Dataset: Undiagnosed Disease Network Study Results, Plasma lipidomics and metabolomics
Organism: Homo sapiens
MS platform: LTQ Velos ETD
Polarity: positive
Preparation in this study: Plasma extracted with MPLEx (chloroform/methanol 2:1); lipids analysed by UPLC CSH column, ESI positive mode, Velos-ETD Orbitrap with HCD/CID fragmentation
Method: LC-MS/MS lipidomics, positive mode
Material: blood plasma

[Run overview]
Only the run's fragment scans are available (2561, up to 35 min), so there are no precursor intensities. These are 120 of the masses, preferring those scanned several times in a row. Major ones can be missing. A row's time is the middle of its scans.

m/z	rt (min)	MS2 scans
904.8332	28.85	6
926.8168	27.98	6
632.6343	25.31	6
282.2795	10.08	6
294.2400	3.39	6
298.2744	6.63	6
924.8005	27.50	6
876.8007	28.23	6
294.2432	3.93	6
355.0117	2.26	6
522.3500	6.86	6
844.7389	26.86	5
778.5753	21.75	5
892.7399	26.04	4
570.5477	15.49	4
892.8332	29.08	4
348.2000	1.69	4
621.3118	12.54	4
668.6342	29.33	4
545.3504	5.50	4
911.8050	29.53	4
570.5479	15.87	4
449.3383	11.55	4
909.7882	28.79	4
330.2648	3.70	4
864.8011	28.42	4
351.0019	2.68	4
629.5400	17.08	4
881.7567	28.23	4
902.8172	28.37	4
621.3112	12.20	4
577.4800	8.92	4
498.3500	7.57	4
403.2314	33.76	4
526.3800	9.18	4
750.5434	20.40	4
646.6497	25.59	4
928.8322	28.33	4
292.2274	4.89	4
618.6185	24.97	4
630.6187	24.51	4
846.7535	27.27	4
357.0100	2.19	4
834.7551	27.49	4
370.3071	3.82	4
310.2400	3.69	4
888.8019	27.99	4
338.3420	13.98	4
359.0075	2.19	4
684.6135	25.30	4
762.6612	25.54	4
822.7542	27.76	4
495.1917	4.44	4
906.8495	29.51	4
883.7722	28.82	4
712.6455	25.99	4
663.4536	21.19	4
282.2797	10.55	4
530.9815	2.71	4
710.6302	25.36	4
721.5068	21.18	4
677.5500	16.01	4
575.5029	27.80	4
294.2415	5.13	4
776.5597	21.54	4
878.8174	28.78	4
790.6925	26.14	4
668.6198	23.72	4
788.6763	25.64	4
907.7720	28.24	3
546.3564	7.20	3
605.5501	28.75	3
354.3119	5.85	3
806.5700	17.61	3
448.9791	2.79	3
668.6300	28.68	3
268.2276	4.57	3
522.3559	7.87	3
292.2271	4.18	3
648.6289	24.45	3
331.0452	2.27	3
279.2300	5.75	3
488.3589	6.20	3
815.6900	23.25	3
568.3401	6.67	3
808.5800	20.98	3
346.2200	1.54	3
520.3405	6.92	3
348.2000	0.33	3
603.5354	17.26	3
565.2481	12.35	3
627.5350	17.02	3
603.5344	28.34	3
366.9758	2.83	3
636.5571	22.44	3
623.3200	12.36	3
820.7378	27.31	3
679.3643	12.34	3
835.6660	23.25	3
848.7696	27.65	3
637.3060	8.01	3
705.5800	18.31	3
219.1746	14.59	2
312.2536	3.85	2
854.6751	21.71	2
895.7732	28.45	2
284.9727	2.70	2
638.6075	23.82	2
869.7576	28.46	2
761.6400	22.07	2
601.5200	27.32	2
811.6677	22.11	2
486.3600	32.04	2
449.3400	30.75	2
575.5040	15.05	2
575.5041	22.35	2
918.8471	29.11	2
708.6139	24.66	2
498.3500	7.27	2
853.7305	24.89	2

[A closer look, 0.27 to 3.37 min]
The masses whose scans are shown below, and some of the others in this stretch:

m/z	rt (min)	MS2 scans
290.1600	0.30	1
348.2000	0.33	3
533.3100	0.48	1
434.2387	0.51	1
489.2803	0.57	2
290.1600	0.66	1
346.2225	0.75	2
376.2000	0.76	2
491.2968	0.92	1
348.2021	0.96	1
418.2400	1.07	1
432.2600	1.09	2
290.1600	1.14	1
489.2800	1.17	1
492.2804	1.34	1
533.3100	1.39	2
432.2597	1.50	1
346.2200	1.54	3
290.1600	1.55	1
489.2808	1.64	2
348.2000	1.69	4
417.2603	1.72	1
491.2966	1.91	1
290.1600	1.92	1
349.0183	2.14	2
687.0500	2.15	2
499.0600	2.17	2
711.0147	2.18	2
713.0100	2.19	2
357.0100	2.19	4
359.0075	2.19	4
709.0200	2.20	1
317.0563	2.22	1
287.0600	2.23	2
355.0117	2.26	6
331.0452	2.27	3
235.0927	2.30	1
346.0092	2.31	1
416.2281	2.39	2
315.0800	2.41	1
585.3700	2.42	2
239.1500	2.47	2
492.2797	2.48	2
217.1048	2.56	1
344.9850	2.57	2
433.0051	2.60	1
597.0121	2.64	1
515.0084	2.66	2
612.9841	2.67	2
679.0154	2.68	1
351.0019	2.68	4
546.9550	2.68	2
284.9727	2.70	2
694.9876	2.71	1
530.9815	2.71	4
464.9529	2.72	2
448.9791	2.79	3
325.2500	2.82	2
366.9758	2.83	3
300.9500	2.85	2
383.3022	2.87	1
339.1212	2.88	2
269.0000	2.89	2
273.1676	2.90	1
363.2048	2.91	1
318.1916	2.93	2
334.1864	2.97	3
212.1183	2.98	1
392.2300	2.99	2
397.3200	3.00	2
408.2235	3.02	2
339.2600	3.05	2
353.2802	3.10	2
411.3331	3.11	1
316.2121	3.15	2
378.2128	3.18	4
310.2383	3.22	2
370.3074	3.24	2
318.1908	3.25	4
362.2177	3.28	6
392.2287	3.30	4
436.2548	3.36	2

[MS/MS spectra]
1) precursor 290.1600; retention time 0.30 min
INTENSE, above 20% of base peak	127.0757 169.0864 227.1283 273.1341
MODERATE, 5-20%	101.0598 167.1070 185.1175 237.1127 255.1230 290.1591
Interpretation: C13H24NO6+; most likely C13H20O6 as [M+NH4]+. No structure assigned.
Possible structures for C13H20O6 [M+NH4]+ (probability):
0.05 6,8-dioxotridecanedioic acid, O=C(O)CCCCC(=O)CC(=O)CCCCC(=O)O
0.03 CCC1CC(=O)OC(C)CC(=O)OC(C)CC(=O)O1
0.03 CC(C)(CC(=O)CC(=O)CC(C)(C)C(=O)O)C(=O)O (in silico)
0.89 something else

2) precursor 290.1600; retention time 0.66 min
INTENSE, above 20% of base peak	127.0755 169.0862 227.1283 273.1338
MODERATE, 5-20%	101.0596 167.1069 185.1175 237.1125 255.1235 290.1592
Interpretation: C13H24NO6+; most likely C13H20O6 as [M+NH4]+. No structure assigned.
Possible structures for C13H20O6 [M+NH4]+ (probability):
0.05 6,8-dioxotridecanedioic acid, O=C(O)CCCCC(=O)CC(=O)CCCCC(=O)O
0.03 CCC1CC(=O)OC(C)CC(=O)OC(C)CC(=O)O1
0.03 CC(C)(CC(=O)CC(=O)CC(C)(C)C(=O)O)C(=O)O (in silico)
0.89 something else

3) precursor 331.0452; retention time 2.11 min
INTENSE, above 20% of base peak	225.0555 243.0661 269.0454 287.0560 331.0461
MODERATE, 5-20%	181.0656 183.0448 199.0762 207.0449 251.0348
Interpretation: Formula only (level 4): ion C16H11O8+; adduct uncertain.

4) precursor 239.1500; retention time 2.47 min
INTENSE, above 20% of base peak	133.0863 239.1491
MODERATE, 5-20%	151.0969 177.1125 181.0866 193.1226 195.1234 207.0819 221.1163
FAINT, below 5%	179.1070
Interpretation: [M+H]+ of C10H22O6, probably pentaethylene glycol, OCCOCCOCCOCCOCCO. Class: Organooxygen compounds.
Possible structures for C10H22O6 [M+H]+ (probability):
0.88 pentaethylene glycol, OCCOCCOCCOCCOCCO
0.12 something else

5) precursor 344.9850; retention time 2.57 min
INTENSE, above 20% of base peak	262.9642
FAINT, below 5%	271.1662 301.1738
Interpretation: Formula candidates: C11H9N2O7S2+ 0.22. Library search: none.

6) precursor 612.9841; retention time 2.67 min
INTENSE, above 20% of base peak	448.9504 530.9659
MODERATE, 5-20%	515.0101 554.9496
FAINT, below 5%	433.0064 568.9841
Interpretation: Reads as inorganic or metal-containing ion.

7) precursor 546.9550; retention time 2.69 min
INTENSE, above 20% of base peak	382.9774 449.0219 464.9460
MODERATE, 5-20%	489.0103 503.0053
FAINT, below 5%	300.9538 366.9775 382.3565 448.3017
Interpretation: Reads as inorganic or metal-containing ion. A better scan would help confirm this.

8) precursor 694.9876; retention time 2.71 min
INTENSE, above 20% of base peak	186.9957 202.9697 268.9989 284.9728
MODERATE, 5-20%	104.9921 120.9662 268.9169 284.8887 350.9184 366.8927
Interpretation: Reads as inorganic or metal-containing ion.

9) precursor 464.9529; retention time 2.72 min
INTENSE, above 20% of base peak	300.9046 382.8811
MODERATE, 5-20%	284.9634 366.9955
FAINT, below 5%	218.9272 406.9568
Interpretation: Reads as inorganic or metal-containing ion.

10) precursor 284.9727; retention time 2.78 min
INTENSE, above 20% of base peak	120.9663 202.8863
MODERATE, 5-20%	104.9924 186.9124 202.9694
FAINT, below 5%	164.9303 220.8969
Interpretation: Reads as inorganic or metal-containing ion.

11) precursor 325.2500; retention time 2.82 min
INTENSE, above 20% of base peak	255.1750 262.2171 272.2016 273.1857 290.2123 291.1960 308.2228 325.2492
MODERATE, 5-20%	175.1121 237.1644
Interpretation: Losses from the precursor: NH3 to 308.2228, H2O + NH3 to 290.2123. Formula candidates: C18H33N2O3+ 0.61. If right, neutral C18H32N2O3, [M+H]+. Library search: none.

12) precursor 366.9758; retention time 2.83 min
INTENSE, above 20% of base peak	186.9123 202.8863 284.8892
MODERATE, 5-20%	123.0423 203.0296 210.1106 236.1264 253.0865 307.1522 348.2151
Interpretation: Reads as salt cluster ion (C6H12O10PNa4+). A better scan would help confirm this.

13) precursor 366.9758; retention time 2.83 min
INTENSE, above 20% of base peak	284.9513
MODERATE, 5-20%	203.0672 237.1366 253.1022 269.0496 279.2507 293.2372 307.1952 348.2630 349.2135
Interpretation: Reads as salt cluster ion (C6H12O10PNa4+). A better scan would help confirm this.

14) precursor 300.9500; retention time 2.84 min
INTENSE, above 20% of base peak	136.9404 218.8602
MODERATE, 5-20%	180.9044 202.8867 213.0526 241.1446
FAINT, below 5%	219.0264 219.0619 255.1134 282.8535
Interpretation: Reads as inorganic or metal-containing ion.

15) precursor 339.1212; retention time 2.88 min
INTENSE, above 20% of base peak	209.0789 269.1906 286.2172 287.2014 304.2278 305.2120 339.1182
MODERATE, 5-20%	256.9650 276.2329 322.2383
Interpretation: No confident formula. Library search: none.

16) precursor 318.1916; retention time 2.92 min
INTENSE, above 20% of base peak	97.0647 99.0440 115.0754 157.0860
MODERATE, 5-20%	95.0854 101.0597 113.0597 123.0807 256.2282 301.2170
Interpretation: C15H28NO6+; most likely C15H24O6 as [M+NH4]+. No structure assigned.
Possible structures for C15H24O6 [M+NH4]+ (probability):
0.11 CC=COC1C(C2COC(C)(C)O2)OC2OC(C)(C)OC21
0.89 something else

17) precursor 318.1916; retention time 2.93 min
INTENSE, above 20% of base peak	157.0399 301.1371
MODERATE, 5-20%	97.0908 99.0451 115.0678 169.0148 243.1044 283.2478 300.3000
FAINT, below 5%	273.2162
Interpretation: Ion formula C15H28NO6+; adduct and structure open. A better scan would help confirm this. Some main peaks are unassigned, so the spectrum may be mixed.

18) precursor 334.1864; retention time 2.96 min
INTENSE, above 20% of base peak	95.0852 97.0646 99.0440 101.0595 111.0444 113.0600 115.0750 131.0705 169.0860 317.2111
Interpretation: C15H28NO7+; most likely C15H24O7 as [M+NH4]+. No structure assigned.

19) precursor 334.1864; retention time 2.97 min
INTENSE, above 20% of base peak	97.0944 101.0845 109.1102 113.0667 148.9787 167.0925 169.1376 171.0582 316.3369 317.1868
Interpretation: Ion formula C15H28NO7+; adduct and structure open. A better scan would help confirm this.

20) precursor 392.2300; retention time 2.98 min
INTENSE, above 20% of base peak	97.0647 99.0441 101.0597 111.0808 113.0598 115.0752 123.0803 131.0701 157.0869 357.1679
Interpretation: Tentative composition C18H34NO8+.

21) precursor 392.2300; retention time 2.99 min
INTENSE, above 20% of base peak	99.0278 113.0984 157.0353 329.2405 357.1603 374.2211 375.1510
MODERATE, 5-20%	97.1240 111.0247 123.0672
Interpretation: Tentative composition C19H30N5O4+. A better scan would help confirm this.

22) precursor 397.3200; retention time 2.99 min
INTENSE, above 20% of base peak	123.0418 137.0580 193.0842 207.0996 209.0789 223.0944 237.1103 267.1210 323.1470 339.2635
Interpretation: No confident formula. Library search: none.

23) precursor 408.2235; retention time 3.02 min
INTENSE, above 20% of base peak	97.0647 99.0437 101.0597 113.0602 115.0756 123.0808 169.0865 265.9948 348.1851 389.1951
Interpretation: Small ions: 123.0808 C8H11O+, 115.0756 C6H11O2+, 113.0602 C6H9O2+, 101.0597 C5H9O2+, 97.0647 C6H9O+. Formula candidates: C18H34NO9+ 0.40. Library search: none.

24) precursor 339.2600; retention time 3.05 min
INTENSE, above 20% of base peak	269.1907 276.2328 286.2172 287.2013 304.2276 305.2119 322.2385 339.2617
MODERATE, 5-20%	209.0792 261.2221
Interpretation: No confident formula. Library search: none.

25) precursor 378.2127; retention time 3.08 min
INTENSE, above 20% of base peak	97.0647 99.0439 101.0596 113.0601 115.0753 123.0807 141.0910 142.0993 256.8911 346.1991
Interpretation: Tentative composition C17H32NO8+. This spectrum alone may not be enough to confirm it.

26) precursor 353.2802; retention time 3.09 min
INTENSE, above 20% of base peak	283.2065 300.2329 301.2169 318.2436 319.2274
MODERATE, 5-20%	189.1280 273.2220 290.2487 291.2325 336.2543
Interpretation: Losses from the precursor: NH3 to 336.2543, H2O + NH3 to 318.2436. Formula candidates: C20H37N2O3+ 0.68. If right, neutral C20H36N2O3, [M+H]+. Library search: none.

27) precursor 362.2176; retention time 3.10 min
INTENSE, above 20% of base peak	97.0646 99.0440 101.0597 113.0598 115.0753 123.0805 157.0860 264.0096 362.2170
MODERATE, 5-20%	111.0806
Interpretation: C17H32NO7+; most likely C17H28O7 as [M+NH4]+. No structure assigned.

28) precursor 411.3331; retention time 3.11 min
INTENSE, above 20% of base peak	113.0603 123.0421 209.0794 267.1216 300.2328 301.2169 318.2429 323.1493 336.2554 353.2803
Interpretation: Small ions: 113.0603 C6H9O2+. No confident formula. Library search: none.

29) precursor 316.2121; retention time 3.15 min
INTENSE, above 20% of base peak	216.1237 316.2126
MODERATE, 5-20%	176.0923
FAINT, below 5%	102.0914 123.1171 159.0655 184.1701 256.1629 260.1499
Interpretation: [M+H]+ of C16H29NO5; best candidate, uncertain: COC(=O)CCC(=O)OCCN1C(C)(C)CC(O)CC1(C)C.
Possible structures for C16H29NO5 [M+H]+ (probability):
0.64 COC(=O)CCC(=O)OCCN1C(C)(C)CC(O)CC1(C)C
0.06 C=C(CC(=O)OC)OOCCN1C(C)(C)CC(O)CC1(C)C
0.03 COC(=O)CCC(=O)OCCN1C(C)(C)CCC(O)C1(C)C
0.27 something else

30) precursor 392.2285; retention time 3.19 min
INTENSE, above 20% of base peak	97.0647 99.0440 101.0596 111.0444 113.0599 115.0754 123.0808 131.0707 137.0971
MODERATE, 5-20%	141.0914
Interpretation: Tentative composition C18H34NO8+.

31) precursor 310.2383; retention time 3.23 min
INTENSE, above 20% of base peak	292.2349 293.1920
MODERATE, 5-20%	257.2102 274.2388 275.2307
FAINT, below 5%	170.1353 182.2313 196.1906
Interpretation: Ion formula C18H32NO3+; adduct and structure open. A better scan would help confirm this. Some main peaks are unassigned, so the spectrum may be mixed.

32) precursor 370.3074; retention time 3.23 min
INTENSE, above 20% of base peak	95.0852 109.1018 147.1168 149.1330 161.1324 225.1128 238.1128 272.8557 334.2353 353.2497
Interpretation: Small ions: 161.1324 C12H17+, 149.1330 C11H17+, 147.1168 C11H15+, 109.1018 C8H13+, 95.0852 C7H11+. No confident formula. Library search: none.

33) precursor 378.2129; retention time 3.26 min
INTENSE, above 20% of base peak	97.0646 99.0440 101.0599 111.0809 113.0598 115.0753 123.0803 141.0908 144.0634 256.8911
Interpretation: Tentative composition C17H32NO8+. A better scan would help confirm this.

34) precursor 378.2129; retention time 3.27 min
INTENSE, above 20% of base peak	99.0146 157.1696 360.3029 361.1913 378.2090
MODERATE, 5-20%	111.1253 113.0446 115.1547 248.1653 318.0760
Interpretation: Small ions: 157.1696 C9H21N2+. No confident formula. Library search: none.

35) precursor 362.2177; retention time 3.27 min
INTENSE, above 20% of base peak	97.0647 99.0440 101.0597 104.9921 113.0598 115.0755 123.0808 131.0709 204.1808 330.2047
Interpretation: C17H32NO7+; most likely C17H28O7 as [M+NH4]+. No structure assigned.

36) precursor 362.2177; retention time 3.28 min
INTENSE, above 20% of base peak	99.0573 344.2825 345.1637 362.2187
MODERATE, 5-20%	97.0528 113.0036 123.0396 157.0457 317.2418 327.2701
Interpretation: Ion formula C17H32NO7+; adduct and structure open. A better scan would help confirm this. Some main peaks are unassigned, so the spectrum may be mixed.

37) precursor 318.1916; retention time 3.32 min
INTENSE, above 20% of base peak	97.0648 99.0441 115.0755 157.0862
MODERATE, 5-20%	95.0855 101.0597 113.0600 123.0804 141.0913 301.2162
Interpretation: C15H28NO6+; most likely C15H24O6 as [M+NH4]+. No structure assigned.
Possible structures for C15H24O6 [M+NH4]+ (probability):
0.11 CC=COC1C(C2COC(C)(C)O2)OC2OC(C)(C)OC21
0.89 something else

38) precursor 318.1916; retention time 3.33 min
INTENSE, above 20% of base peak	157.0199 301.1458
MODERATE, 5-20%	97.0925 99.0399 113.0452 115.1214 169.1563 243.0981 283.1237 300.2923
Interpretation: Ion formula C15H28NO6+; adduct and structure open. A better scan would help confirm this. Some main peaks are unassigned, so the spectrum may be mixed.

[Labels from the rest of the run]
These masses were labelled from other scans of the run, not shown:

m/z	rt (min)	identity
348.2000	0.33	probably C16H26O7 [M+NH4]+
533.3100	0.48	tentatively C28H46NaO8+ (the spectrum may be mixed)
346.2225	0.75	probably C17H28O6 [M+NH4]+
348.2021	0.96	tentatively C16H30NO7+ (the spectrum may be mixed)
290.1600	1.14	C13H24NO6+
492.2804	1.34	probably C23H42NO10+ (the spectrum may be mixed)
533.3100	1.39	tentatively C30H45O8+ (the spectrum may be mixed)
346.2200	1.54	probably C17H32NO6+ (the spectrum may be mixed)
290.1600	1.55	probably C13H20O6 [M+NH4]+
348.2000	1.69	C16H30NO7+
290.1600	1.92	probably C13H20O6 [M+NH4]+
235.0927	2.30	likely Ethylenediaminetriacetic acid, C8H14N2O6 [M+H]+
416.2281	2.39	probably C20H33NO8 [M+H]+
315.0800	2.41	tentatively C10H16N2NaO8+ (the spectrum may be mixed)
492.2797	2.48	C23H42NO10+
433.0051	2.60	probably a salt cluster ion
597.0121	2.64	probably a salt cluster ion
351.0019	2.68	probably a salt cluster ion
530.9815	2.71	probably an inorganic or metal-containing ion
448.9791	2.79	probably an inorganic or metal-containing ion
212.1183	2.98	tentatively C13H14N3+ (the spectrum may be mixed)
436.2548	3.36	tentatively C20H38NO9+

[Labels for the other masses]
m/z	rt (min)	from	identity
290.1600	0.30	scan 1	probably C13H20O6 [M+NH4]+
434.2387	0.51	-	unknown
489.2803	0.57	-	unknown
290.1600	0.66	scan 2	probably C13H20O6 [M+NH4]+
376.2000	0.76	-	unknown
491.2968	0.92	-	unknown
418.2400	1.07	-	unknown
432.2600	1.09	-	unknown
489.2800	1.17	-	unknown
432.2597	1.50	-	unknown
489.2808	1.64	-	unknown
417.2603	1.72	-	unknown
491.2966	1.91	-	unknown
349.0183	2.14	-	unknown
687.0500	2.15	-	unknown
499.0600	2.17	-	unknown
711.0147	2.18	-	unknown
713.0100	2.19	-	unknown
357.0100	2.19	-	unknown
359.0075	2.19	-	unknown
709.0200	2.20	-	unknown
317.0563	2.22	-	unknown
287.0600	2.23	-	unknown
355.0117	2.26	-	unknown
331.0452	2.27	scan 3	C16H11O8+
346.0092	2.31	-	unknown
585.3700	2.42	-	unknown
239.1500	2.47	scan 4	likely pentaethylene glycol, C10H22O6 [M+H]+, usually a lab contaminant
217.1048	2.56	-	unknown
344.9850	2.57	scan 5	unknown
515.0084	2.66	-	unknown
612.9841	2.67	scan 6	probably an inorganic or metal-containing ion
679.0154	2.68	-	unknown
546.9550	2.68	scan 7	probably an inorganic or metal-containing ion
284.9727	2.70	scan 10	probably an inorganic or metal-containing ion
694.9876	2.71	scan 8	probably an inorganic or metal-containing ion
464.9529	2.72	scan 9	probably an inorganic or metal-containing ion
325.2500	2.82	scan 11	unknown
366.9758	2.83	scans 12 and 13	probably a salt cluster ion
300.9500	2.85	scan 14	probably an inorganic or metal-containing ion
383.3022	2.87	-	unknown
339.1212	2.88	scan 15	unknown
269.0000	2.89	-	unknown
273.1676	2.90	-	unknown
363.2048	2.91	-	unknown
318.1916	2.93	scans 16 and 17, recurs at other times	probably C15H24O6 [M+NH4]+ (perhaps background, or a peak's tail)
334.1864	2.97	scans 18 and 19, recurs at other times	probably C15H24O7 [M+NH4]+ (perhaps background, or a peak's tail)
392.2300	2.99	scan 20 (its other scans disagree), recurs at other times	tentatively C18H34NO8+ (perhaps background, or a peak's tail)
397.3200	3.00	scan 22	unknown
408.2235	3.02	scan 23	unknown
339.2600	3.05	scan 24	unknown
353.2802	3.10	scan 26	unknown
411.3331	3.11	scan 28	unknown
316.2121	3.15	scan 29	tentatively COC(=O)CCC(=O)OCCN1C(C)(C)CC(O)CC1(C)C, C16H29NO5 [M+H]+, usually a lab contaminant
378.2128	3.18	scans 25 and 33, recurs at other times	tentatively C17H32NO8+ (perhaps background, or a peak's tail)
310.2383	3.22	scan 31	probably C18H32NO3+ (the spectrum may be mixed)
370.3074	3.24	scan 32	unknown
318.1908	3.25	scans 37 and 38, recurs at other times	probably C15H24O6 [M+NH4]+ (perhaps background, or a peak's tail)
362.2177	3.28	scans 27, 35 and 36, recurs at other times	probably C17H28O7 [M+NH4]+ (perhaps background, or a peak's tail)
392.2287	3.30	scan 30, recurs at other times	tentatively C18H34NO8+ (perhaps background, or a peak's tail)